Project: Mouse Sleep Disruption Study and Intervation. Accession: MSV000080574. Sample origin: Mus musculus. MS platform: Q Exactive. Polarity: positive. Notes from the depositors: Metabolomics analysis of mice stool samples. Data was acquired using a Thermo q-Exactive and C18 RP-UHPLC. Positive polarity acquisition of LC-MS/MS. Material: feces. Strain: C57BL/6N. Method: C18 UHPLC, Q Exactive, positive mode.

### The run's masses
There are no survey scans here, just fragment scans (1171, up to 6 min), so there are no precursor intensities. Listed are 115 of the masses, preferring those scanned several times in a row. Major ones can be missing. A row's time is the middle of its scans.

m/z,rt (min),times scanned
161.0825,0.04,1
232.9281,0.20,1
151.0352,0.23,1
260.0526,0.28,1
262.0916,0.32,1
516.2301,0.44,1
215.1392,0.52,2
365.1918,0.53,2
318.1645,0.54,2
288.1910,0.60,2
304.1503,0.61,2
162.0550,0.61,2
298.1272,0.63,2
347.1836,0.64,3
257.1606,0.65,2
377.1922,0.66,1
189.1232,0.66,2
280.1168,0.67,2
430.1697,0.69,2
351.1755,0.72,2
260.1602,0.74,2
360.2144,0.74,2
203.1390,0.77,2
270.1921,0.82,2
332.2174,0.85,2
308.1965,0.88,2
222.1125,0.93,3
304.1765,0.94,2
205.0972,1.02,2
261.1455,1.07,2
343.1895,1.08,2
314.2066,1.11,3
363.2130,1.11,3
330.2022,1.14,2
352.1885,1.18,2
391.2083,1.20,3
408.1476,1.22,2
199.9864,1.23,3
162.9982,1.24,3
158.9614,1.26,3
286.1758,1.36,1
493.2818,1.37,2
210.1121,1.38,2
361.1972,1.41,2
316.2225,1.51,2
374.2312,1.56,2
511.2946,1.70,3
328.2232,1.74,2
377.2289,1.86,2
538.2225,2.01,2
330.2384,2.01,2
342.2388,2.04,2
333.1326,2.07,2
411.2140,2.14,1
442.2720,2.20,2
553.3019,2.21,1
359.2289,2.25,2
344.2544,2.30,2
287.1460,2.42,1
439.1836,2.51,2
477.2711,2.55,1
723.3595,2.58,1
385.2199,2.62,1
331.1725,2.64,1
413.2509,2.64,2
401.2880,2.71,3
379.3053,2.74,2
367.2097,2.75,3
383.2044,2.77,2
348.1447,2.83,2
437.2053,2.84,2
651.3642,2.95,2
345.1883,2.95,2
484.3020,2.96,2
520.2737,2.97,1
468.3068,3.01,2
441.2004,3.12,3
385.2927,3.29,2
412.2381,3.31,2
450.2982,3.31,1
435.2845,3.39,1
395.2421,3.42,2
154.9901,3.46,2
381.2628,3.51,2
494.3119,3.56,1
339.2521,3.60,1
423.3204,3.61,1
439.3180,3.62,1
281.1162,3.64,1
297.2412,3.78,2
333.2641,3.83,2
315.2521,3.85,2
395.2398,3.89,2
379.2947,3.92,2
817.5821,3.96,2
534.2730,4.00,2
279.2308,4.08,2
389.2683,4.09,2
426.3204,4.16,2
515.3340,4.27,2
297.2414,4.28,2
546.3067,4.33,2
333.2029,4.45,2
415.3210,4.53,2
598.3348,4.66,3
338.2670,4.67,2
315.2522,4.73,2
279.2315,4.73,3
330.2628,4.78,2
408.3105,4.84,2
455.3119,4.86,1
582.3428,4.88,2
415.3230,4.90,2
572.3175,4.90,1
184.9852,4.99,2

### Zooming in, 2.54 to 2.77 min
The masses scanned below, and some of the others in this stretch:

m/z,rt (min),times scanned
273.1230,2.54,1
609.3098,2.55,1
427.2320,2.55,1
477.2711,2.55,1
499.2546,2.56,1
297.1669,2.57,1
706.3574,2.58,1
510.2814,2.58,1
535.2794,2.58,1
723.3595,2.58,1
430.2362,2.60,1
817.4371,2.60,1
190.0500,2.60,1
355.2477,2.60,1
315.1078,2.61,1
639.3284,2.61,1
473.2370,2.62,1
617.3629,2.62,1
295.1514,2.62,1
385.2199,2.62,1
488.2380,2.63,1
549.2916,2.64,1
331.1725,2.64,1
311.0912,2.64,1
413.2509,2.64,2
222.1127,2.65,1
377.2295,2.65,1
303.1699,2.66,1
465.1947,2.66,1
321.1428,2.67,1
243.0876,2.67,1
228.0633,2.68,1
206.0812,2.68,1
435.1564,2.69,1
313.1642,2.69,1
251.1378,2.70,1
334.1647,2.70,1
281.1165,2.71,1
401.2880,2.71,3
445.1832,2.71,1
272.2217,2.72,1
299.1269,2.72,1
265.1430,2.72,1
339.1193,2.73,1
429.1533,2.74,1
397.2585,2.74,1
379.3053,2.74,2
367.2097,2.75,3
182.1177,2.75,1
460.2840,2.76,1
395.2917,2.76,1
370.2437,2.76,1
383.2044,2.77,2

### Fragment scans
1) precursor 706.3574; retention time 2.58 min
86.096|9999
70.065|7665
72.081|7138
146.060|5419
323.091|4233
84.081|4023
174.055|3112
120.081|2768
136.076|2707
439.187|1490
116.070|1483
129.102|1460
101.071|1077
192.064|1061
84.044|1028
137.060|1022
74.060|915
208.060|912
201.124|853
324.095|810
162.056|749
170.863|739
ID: Tentative composition C41H48N5O6+. (p = 0.64).
Assigned peaks: 201.124 = C9H17N2O3+; 174.055 = C10H8NO2+; 146.060 = C9H8NO+; 137.060 = C8H9O2+; 136.076 = C8H10NO+; 129.102 = C6H13N2O+; 120.081 = C8H10N+; 116.070 = C5H10NO2+; 101.071 = C4H9N2O+; 86.096 = C5H12N+; 84.081 = C5H10N+; 84.044 = C4H6NO+; 74.060 = C3H8NO+; 72.081 = C4H10N+; 70.065 = C4H8N+

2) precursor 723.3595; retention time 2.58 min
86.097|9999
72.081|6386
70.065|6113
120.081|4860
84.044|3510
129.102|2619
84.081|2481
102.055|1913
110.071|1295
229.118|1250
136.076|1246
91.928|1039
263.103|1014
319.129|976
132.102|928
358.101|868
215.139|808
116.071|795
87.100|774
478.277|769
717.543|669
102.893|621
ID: Tentative composition C33H51N6O12+. (p = 0.68).
Assigned peaks: 215.139 = C10H19N2O3+; 136.076 = C8H10NO+; 132.102 = C6H14NO2+; 129.102 = C6H13N2O+; 120.081 = C8H10N+; 116.071 = C5H10NO2+; 110.071 = C5H8N3+; 102.055 = C4H8NO2+; 86.097 = C5H12N+; 84.081 = C5H10N+; 84.044 = C4H6NO+; 72.081 = C4H10N+; 70.065 = C4H8N+

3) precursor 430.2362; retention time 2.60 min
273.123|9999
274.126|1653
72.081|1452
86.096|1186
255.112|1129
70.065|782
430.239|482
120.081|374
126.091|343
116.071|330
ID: Tentative composition C23H32N3O5+. A better scan would help confirm this. (p = 0.71).
Assigned peaks: 273.123 = C15H17N2O3+; 255.112 = C15H15N2O2+; 86.096 = C5H12N+; 72.081 = C4H10N+; 70.065 = C4H8N+

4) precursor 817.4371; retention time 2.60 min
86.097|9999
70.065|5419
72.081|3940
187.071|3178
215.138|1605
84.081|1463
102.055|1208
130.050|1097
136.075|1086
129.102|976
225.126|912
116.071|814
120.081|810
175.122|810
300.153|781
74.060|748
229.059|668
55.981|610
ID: Fragments with one fitting formula: 130.050 C5H8NO3+, 120.081 C8H10N+, 116.071 C5H10NO2+, 102.055 C4H8NO2+, 86.097 C5H12N+, 84.081 C5H10N+, 74.060 C3H8NO+, 72.081 C4H10N+, 70.065 C4H8N+. Commonly read as 86.097 (leucine or isoleucine immonium), 70.065 (proline immonium), though other structures fit.

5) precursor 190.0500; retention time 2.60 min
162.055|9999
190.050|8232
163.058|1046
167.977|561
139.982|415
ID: Likely Kynurenic acid, O=C(O)c1cc(=O)c2ccccc2[nH]1 or a close isomer (C10H7NO3, [M+H]+). (p = 0.76). Class: Quinolines and derivatives.
Assigned peaks: 190.050 = C10H8NO3+ precursor; 162.055 = C9H8NO2+
Chance of each structure for C10H7NO3 [M+H]+: Kynurenic acid, O=C(O)c1cc(=O)c2ccccc2[nH]1 38%; none of these 62%

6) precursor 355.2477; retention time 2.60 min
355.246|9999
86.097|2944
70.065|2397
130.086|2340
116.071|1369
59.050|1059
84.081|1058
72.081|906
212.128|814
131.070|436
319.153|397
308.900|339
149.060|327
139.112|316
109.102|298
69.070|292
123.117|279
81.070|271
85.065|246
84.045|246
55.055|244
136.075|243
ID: Fragments with one fitting formula: 123.117 C9H15+, 116.071 C5H10NO2+, 109.102 C8H13+, 86.097 C5H12N+, 84.081 C5H10N+, 84.045 C4H6NO+, 81.070 C6H9+, 72.081 C4H10N+, 70.065 C4H8N+, 69.070 C5H9+, 59.050 C3H7O+, 55.055 C4H7+. Commonly read as 86.097 (leucine or isoleucine immonium), 84.081 (lysine or pipecolate immonium), 70.065 (proline immonium), though other structures fit.

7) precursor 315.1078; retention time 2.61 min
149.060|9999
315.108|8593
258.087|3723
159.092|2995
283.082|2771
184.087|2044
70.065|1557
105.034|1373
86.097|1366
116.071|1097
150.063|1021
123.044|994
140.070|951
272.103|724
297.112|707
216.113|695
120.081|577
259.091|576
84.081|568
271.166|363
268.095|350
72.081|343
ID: Losses from the precursor: CH4O to 283.082. Fragments with one fitting formula: 120.081 C8H10N+, 116.071 C5H10NO2+, 86.097 C5H12N+, 84.081 C5H10N+, 70.065 C4H8N+. Commonly read as 70.065 (proline immonium), though other structures fit. Ranked ion formulas (unconfirmed): C15H15N4O4+, score 0.23.

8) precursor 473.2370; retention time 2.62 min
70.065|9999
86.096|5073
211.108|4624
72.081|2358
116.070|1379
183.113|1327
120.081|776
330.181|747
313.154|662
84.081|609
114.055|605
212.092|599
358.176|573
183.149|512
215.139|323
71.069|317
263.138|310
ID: Ion C24H33N4O6+, likely [M+H]+ of C24H32N4O6; structure open. A better scan would help confirm this. (p = 0.85).
Assigned peaks: 358.176 = C19H24N3O4+; 330.181 = C18H24N3O3+; 313.154 = C18H21N2O3+; 212.092 = C10H14NO4+; 211.108 = C10H15N2O3+; 183.149 = C10H19N2O+; 183.113 = C9H15N2O2+; 120.081 = C8H10N+; 116.070 = C5H10NO2+; 114.055 = C5H8NO2+; 86.096 = C5H12N+; 84.081 = C5H10N+; 72.081 = C4H10N+; 70.065 = C4H8N+

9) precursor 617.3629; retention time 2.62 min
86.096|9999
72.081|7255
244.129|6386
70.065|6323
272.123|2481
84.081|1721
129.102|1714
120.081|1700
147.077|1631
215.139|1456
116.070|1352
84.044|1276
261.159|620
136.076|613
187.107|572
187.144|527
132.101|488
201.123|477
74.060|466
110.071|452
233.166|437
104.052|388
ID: Ion C31H49N6O7+, likely [M+H]+ of C31H48N6O7; structure open. A better scan would help confirm this. (p = 0.91).
Assigned peaks: 272.123 = C11H18N3O5+; 261.159 = C15H21N2O2+; 244.129 = C10H18N3O4+; 233.166 = C14H21N2O+; 215.139 = C10H19N2O3+; 201.123 = C9H17N2O3+; 187.144 = C9H19N2O2+; 187.107 = C8H15N2O3+; 147.077 = C5H11N2O3+; 136.076 = C8H10NO+; 132.101 = C6H14NO2+; 129.102 = C6H13N2O+; 120.081 = C8H10N+; 116.070 = C5H10NO2+; 110.071 = C5H8N3+; 86.096 = C5H12N+; 84.081 = C5H10N+; 84.044 = C4H6NO+; 74.060 = C3H8NO+; 72.081 = C4H10N+; 70.065 = C4H8N+

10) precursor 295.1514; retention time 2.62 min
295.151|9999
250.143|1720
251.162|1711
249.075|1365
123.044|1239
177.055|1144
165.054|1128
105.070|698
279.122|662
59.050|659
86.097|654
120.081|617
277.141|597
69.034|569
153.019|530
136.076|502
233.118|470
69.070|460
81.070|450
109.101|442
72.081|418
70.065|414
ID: Losses from the precursor: H2O to 277.141, CO2 to 251.162. Fragments with one fitting formula: 120.081 C8H10N+, 109.101 C8H13+, 105.070 C8H9+, 86.097 C5H12N+, 81.070 C6H9+, 72.081 C4H10N+, 70.065 C4H8N+, 69.070 C5H9+, 59.050 C3H7O+. Commonly read as 120.081 (phenylalanine immonium), 86.097 (leucine or isoleucine immonium), 70.065 (proline immonium), though other structures fit.

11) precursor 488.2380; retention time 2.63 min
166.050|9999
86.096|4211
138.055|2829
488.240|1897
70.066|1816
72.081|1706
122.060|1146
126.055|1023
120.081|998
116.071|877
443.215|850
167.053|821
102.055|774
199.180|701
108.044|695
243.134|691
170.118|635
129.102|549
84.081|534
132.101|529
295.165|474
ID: Tentative composition C25H34N3O7+. Another ion of the same compound would help confirm this. (p = 0.65).
Assigned peaks: 488.240 = C25H34N3O7+ precursor; 443.215 = C24H31N2O6+; 295.165 = C15H23N2O4+; 243.134 = C11H19N2O4+; 199.180 = C11H23N2O+; 170.118 = C9H16NO2+; 166.050 = C8H8NO3+; 138.055 = C7H8NO2+; 132.101 = C6H14NO2+; 129.102 = C6H13N2O+; 126.055 = C6H8NO2+; 122.060 = C7H8NO+; 120.081 = C8H10N+; 116.071 = C5H10NO2+; 108.044 = C6H6NO+; 102.055 = C4H8NO2+; 86.096 = C5H12N+; 84.081 = C5H10N+; 72.081 = C4H10N+; 70.066 = C4H8N+

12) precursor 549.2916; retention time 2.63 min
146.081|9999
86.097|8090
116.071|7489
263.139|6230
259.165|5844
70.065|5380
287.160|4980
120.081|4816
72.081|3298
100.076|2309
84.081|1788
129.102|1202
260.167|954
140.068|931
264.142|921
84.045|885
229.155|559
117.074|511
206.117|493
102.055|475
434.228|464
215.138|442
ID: Ion C27H41N4O8+, likely [M+H]+ of C27H40N4O8; structure open. (p = 0.72).
Assigned peaks: 434.228 = C22H32N3O6+; 287.160 = C13H23N2O5+; 263.139 = C14H19N2O3+; 259.165 = C12H23N2O4+; 229.155 = C11H21N2O3+; 215.138 = C10H19N2O3+; 206.117 = C12H16NO2+; 146.081 = C6H12NO3+; 129.102 = C6H13N2O+; 120.081 = C8H10N+; 116.071 = C5H10NO2+; 102.055 = C4H8NO2+; 100.076 = C5H10NO+; 86.097 = C5H12N+; 84.081 = C5H10N+; 84.045 = C4H6NO+; 72.081 = C4H10N+; 70.065 = C4H8N+

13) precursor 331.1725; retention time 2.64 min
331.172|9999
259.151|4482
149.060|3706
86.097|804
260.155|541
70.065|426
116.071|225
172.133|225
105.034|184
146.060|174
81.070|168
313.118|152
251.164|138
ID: Fragments with one fitting formula: 116.071 C5H10NO2+, 86.097 C5H12N+, 70.065 C4H8N+. Commonly read as 86.097 (leucine or isoleucine immonium), though other structures fit.

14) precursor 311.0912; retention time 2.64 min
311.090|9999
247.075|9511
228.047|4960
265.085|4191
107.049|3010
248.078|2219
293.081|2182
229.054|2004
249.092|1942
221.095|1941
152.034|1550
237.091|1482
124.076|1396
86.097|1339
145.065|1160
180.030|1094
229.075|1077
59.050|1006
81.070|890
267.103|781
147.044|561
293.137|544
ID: Losses from the precursor: H2O to 293.081, CH2O2 to 265.085, CH2O2 + H2O to 247.075, C2H2O3 to 237.091. Fragments with one fitting formula: 86.097 C5H12N+, 81.070 C6H9+, 59.050 C3H7O+.

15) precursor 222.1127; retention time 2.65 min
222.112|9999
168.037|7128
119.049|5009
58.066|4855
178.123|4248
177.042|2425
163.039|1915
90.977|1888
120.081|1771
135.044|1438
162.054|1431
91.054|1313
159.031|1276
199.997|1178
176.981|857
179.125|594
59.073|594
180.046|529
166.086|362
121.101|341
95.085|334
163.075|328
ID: Tentative composition C12H16NO3+. (p = 0.57).
Assigned peaks: 222.112 = C12H16NO3+ precursor; 178.123 = C11H16NO+; 166.086 = C9H12NO2+; 163.075 = C10H11O2+; 163.039 = C9H7O3+; 162.054 = C9H8NO2+; 135.044 = C8H7O2+; 121.101 = C9H13+; 120.081 = C8H10N+; 119.049 = C8H7O+; 95.085 = C7H11+; 91.054 = C7H7+; 58.066 = C3H8N+

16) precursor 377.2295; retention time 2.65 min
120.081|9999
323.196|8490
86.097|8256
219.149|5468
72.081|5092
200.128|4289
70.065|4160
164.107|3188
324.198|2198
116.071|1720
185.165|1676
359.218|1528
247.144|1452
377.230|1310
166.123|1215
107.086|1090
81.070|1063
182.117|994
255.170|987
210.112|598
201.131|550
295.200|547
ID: Ion C17H33N2O7+, likely [M+H]+ of C17H32N2O7; structure open. A better scan would help confirm this. (p = 0.82).
Assigned peaks: 377.230 = C17H33N2O7+ precursor; 359.218 = C17H31N2O6+; 323.196 = C17H27N2O4+; 295.200 = C16H27N2O3+; 255.170 = C13H23N2O3+; 247.144 = C14H19N2O2+; 200.128 = C10H18NO3+; 185.165 = C10H21N2O+; 182.117 = C10H16NO2+; 166.123 = C10H16NO+; 164.107 = C10H14NO+; 120.081 = C8H10N+; 116.071 = C5H10NO2+; 107.086 = C8H11+; 86.097 = C5H12N+; 81.070 = C6H9+; 72.081 = C4H10N+; 70.065 = C4H8N+

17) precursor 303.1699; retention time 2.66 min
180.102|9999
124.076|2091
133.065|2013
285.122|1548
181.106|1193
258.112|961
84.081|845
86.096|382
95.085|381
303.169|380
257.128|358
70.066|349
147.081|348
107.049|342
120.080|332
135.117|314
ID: Tentative composition C17H23N2O3+. (p = 0.53).
Assigned peaks: 303.169 = C17H23N2O3+ precursor; 258.112 = C15H16NO3+; 180.102 = C10H14NO2+; 133.065 = C9H9O+; 124.076 = C7H10NO+; 84.081 = C5H10N+

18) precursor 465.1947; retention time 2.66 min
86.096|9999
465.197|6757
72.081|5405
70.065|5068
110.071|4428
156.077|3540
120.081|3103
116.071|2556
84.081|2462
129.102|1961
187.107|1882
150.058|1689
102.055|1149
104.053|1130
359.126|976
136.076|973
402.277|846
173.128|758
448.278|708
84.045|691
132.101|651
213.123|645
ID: Tentative composition C24H30N2NaO6+. Another ion of the same compound would help confirm this. (p = 0.80).
Assigned peaks: 465.197 = C24H30N2NaO6+ precursor; 213.123 = C10H17N2O3+; 187.107 = C8H15N2O3+; 173.128 = C8H17N2O2+; 136.076 = C8H10NO+; 132.101 = C6H14NO2+; 129.102 = C6H13N2O+; 120.081 = C8H10N+; 116.071 = C5H10NO2+; 102.055 = C4H8NO2+; 86.096 = C5H12N+; 84.081 = C5H10N+; 84.045 = C4H6NO+; 72.081 = C4H10N+; 70.065 = C4H8N+

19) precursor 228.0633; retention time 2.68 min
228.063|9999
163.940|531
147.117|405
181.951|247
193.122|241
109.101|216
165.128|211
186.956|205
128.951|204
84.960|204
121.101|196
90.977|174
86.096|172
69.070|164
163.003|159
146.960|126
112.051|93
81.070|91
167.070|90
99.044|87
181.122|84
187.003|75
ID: Reads as iron adduct ion (FeC4H18N3O4+). A better scan would help confirm this. (p = 0.75)

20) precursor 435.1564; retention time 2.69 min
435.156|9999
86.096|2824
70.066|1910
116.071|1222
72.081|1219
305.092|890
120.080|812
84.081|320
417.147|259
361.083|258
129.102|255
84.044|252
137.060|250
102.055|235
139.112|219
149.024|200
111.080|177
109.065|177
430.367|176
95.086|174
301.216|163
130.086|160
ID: Ion C19H28N2NaO6S+, likely [M+Na]+ of C19H28N2O6S; structure open. Another ion of the same compound would help confirm this. (p = 0.75).
Assigned peaks: 435.156 = C19H28N2NaO6S+ precursor; 417.147 = C19H26N2NaO5S+; 361.083 = C15H18N2NaO5S+; 305.092 = C13H18N2NaO3S+; 149.024 = C8H5O3+; 139.112 = C9H15O+; 137.060 = C8H9O2+; 130.086 = C6H12NO2+; 129.102 = C6H13N2O+; 120.080 = C8H10N+; 116.071 = C5H10NO2+; 111.080 = C7H11O+; 109.065 = C7H9O+; 102.055 = C4H8NO2+; 95.086 = C7H11+; 86.096 = C5H12N+; 84.081 = C5H10N+; 84.044 = C4H6NO+; 72.081 = C4H10N+; 70.066 = C4H8N+

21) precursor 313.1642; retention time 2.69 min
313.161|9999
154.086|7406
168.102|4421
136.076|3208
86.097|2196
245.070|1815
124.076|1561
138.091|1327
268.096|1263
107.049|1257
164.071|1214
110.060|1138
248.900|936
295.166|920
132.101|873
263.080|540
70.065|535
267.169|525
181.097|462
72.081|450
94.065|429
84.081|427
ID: Fragments with one fitting formula: 94.065 C6H8N+, 86.097 C5H12N+, 84.081 C5H10N+, 72.081 C4H10N+, 70.065 C4H8N+. Commonly read as 86.097 (leucine or isoleucine immonium), though other structures fit.

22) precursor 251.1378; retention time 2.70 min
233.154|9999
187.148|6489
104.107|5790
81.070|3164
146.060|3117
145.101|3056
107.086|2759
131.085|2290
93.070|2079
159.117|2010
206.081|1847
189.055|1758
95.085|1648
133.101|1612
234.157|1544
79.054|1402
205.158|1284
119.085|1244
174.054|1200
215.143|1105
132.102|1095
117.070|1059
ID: Ion C13H19N2O3+, likely [M+H]+ of C13H18N2O3; structure open. (p = 0.88).
Assigned peaks: 206.081 = C11H12NO3+; 174.054 = C10H8NO2+; 159.117 = C12H15+; 146.060 = C9H8NO+; 145.101 = C11H13+; 133.101 = C10H13+; 132.102 = C6H14NO2+; 131.085 = C10H11+; 119.085 = C9H11+; 117.070 = C9H9+; 107.086 = C8H11+; 104.107 = C5H14NO+; 95.085 = C7H11+; 93.070 = C7H9+; 81.070 = C6H9+; 79.054 = C6H7+
Chance of each structure for C13H18N2O3 [M+H]+: Heptabarb, CCC1(C2=CCCCCC2)C(=O)NC(=O)NC1=O 46%; none of these 54%

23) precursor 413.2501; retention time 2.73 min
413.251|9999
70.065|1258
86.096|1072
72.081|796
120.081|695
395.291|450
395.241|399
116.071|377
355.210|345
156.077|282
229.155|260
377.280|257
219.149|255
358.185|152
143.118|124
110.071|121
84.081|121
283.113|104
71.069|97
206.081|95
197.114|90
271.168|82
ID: Losses from the precursor: H2O to 395.241. Fragments with one fitting formula: 120.081 C8H10N+, 116.071 C5H10NO2+, 86.096 C5H12N+, 84.081 C5H10N+, 72.081 C4H10N+, 70.065 C4H8N+. Commonly read as 120.081 (phenylalanine immonium), 86.096 (leucine or isoleucine immonium), 70.065 (proline immonium), though other structures fit.

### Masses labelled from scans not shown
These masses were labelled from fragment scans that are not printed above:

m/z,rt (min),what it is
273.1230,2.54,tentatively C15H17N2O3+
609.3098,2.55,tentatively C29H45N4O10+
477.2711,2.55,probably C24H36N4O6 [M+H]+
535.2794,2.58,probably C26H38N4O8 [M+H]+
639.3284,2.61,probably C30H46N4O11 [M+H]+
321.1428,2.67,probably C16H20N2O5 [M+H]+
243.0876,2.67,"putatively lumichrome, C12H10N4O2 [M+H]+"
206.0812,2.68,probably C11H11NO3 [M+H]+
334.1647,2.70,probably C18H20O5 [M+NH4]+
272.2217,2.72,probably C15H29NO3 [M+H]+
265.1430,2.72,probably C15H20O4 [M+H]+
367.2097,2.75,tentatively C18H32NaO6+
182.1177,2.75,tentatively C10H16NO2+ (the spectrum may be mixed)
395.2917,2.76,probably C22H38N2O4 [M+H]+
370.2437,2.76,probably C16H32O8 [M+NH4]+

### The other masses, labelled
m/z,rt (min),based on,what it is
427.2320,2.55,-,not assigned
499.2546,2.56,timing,probably [M+Na]+ of the molecule that gives 477.2711 (C24H36N4O6)
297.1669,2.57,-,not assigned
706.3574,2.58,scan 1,tentatively C41H48N5O6+
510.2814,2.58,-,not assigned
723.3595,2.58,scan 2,tentatively C33H51N6O12+
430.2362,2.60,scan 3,tentatively C23H32N3O5+
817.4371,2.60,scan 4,not assigned
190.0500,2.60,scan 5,"likely Kynurenic acid or an isomer, C10H7NO3 [M+H]+"
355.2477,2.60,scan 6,not assigned
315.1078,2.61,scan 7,not assigned
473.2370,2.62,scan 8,probably C24H32N4O6 [M+H]+
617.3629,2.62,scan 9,probably C31H48N6O7 [M+H]+
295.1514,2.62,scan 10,not assigned
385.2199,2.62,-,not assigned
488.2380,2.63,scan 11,tentatively C25H34N3O7+
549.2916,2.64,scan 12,probably C27H40N4O8 [M+H]+
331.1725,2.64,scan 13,not assigned
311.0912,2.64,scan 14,not assigned
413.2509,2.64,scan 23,not assigned
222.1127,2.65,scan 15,tentatively C12H16NO3+
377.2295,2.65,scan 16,probably C17H32N2O7 [M+H]+
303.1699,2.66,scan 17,tentatively C17H23N2O3+
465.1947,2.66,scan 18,tentatively C24H30N2NaO6+
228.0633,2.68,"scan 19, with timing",probably [M+Na]+ of the molecule that gives 206.0812 (C11H11NO3)
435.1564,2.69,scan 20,probably C19H28N2O6S [M+Na]+
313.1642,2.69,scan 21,not assigned
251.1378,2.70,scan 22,probably C13H18N2O3 [M+H]+
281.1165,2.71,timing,probably [M+H-2H2O]+ of the molecule that gives 334.1647 (C18H20O5)
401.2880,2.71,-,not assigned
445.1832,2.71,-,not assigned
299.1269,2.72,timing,probably [M+H-H2O]+ of the molecule that gives 334.1647 (C18H20O5)
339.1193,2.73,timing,probably [M+Na]+ of the molecule that gives 334.1647 (C18H20O5)
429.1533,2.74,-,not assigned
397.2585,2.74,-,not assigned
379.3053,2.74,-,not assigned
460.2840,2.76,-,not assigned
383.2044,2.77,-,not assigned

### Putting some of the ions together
- At 2.55 min, 2 masses probably come from one molecule, C24H36N4O6: 477.2711 [M+H]+ and 499.2546 [M+Na]+.
- At 2.68 min, 2 masses probably come from one molecule, C11H11NO3: 206.0812 [M+H]+ and 228.0633 [M+Na]+.
- At 2.70 min, 4 masses probably come from one molecule, C18H20O5: 334.1647 [M+NH4]+, 339.1193 [M+Na]+, 299.1269 [M+H-H2O]+ and 281.1165 [M+H-2H2O]+.